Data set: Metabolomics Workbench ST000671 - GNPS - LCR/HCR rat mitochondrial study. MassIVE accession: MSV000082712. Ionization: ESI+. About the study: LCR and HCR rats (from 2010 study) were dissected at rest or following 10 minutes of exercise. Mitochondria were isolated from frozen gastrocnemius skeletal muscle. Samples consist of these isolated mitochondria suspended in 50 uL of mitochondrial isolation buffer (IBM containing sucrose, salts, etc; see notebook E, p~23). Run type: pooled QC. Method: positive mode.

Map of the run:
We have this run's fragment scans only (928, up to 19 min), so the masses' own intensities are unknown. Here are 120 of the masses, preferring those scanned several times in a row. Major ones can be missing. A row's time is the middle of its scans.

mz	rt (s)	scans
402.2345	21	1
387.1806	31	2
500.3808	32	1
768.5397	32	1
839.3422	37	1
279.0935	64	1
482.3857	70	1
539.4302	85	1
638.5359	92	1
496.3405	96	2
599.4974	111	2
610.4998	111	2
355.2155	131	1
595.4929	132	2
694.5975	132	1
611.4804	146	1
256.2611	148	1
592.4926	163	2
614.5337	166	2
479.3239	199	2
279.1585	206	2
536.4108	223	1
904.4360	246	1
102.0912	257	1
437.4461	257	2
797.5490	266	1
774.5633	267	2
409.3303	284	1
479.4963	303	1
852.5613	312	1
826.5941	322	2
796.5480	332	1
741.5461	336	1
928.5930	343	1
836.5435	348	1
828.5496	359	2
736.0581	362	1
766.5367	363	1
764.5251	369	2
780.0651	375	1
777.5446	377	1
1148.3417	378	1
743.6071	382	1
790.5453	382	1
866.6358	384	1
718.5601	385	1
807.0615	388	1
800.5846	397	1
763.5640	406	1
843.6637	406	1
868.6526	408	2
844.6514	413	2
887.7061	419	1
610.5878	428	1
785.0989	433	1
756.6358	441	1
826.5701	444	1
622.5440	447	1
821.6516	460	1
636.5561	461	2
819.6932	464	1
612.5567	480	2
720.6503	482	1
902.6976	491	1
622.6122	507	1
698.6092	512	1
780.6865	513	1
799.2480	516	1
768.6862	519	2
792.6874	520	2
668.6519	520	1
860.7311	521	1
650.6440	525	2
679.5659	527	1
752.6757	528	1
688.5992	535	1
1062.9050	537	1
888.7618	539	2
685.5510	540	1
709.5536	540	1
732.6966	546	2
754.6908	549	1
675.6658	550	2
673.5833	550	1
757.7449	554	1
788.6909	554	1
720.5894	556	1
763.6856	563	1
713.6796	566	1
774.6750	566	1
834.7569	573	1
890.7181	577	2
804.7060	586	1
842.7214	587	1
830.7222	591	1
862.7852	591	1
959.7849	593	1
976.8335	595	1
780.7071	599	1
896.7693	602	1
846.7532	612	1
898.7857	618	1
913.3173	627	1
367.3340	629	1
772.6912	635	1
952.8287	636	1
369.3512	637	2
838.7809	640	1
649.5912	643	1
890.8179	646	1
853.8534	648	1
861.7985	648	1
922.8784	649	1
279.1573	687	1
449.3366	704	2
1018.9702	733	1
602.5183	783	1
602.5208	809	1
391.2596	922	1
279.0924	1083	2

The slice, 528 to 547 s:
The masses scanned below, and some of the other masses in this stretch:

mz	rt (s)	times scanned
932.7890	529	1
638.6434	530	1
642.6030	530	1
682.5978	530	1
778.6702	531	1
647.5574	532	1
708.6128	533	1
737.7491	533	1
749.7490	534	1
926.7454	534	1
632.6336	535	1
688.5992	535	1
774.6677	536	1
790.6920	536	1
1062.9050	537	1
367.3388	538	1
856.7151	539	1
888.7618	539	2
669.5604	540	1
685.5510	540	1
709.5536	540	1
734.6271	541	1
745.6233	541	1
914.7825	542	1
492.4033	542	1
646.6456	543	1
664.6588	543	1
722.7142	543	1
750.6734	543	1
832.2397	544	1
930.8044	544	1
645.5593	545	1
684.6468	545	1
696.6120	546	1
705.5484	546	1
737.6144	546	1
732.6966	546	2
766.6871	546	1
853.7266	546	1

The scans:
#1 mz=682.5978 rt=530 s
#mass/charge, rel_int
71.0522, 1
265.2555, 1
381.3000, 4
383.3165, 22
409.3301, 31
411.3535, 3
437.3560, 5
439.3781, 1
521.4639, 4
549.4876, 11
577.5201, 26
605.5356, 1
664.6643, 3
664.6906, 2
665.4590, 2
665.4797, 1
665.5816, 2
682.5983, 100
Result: Level 3: TG 38:1 | C41H76O6 | [M+NH4]+.

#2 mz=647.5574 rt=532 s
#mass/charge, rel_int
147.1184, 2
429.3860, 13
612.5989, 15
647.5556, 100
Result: Composition C39H76NaO5+; not identified further. This ion alone may not settle the call.

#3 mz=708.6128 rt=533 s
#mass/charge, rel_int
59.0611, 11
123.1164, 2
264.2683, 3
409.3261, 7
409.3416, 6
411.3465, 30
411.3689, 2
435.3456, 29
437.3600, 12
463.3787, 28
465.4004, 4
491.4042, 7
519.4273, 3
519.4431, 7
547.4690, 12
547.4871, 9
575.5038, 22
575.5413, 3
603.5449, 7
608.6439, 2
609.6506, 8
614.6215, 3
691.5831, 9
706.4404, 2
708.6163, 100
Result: Composition C43H82NO6+; not identified further.

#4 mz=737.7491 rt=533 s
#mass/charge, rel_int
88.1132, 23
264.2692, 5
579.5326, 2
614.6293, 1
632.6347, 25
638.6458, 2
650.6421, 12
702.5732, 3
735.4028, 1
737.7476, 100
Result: By mass alone: 88.1132 C5H14N+. Formula candidates: C47H97N2O3+, score 0.40. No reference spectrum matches.

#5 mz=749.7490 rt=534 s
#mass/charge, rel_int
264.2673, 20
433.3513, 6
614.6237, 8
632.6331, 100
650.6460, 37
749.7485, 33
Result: [M+NH4]+ of Cer 48:2;O2, C48H93NO3.

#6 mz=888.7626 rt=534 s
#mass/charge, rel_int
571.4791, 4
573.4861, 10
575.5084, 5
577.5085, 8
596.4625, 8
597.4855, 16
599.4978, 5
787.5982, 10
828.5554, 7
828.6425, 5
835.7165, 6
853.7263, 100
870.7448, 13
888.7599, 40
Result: Precursor loses H2O + NH3 to 853.7263. Likely formula C55H98O7 ([M+NH4]+, ion C55H102NO7+). This scan alone may not settle the call.

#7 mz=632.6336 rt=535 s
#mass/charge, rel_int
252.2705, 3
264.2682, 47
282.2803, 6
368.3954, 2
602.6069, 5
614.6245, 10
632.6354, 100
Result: Composition C42H82NO2+; not identified further.

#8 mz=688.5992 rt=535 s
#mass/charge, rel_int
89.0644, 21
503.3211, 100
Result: Composition C42H83KNO3+; not identified further. This ion alone may not settle the call.

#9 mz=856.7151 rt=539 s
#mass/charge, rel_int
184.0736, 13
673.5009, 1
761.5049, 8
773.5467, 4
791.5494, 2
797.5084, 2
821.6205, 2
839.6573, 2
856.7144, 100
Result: ether phosphatidylcholine; PC O-42:2; C50H98NO7P; [M+H]+.

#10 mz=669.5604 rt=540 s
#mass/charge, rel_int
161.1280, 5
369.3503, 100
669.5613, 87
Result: Likely formula C47H72O2 ([M+H]+, ion C47H73O2+). This scan alone may not settle the call.
Possible structures for C47H72O2 [M+H]+ (probability): CC(C=CC1=C(C)CCCC1(C)C)=CC=CC(C)=CC(=O)OC1CCC2(C)C(=CCC3C2CCC2(C)C(C(C)CCCC(C)C)CCC32)C1 18% | CC(C=CC1=C(C)CCCC1(C)C)=CC=CC(C)=CC(=O)OC1CCC2(C)C(=CCC3C4CC(C(C)CCCC(C)C)CC4(C)CCC32)C1 8% | none of these 74%

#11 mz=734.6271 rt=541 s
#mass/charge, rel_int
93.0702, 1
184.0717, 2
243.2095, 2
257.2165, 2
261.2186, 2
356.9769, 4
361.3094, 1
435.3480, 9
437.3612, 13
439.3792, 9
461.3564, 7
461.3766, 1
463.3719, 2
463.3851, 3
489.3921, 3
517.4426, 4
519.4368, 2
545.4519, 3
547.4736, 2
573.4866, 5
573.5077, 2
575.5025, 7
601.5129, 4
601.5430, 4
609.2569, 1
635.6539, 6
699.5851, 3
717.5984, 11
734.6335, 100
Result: Composition C45H84NO6+; not identified further. This scan alone may not settle the call.

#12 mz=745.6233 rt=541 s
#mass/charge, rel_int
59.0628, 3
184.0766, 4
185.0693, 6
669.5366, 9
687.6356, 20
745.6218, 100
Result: Ion formula probably C42H86N2O6P+.

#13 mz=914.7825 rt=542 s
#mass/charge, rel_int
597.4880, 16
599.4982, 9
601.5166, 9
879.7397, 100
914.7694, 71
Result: Ion formula probably C57H104NO7+.

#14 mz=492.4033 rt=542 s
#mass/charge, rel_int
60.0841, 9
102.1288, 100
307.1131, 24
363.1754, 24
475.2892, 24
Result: By mass alone: 102.1288 C6H16N+. Formula candidates: C30H54NO4+, score 0.09. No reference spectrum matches.

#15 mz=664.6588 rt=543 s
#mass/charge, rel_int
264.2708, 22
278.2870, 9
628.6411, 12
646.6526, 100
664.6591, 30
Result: Precursor loses 2 H2O to 628.6411. Likely formula C43H85NO3 ([M+H]+, ion C43H86NO3+). This scan alone may not settle the call.

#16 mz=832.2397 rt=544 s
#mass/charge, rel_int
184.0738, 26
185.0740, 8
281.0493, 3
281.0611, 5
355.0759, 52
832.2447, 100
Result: Likely siloxane background ion. This scan alone may not settle the call.

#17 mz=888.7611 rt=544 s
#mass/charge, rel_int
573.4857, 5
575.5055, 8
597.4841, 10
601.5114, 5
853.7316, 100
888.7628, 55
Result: Likely formula C55H98O7 ([M+NH4]+, ion C55H102NO7+).

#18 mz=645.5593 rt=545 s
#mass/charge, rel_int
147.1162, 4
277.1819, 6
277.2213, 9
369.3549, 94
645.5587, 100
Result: Composition C45H73O2+; not identified further. This scan alone may not settle the call.

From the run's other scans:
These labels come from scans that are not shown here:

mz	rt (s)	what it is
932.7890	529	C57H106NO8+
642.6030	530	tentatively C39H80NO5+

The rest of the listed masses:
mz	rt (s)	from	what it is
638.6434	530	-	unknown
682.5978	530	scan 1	TG 38:1, C41H76O6 [M+NH4]+
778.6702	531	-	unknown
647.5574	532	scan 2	probably C39H76NaO5+
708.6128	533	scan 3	C43H82NO6+
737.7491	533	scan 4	unknown
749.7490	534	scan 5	Cer 48:2;O2, C48H93NO3 [M+NH4]+
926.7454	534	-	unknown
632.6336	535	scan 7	C42H82NO2+
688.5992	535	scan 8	probably C42H83KNO3+
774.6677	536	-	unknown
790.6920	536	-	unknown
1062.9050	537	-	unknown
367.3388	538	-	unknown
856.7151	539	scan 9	PC O-42:2, C50H98NO7P [M+H]+
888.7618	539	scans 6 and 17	probably C55H98O7 [M+NH4]+
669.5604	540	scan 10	probably C47H72O2 [M+H]+
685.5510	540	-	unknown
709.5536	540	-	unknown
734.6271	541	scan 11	probably C45H84NO6+
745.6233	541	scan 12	tentatively C42H86N2O6P+
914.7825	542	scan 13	tentatively C57H104NO7+
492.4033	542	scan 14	unknown
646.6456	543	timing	probably [M+H-H2O]+ of the molecule that gives 664.6588 (C43H85NO3)
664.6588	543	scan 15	probably C43H85NO3 [M+H]+
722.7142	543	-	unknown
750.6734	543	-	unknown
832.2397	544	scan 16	probably a siloxane background ion
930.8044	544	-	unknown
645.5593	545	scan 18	probably C45H73O2+
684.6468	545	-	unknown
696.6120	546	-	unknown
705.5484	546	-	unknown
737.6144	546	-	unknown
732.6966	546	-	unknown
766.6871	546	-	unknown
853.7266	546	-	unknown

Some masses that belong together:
- At 543 s, 2 masses probably come from one molecule, C43H85NO3: 664.6588 [M+H]+ and 646.6456 [M+H-H2O]+.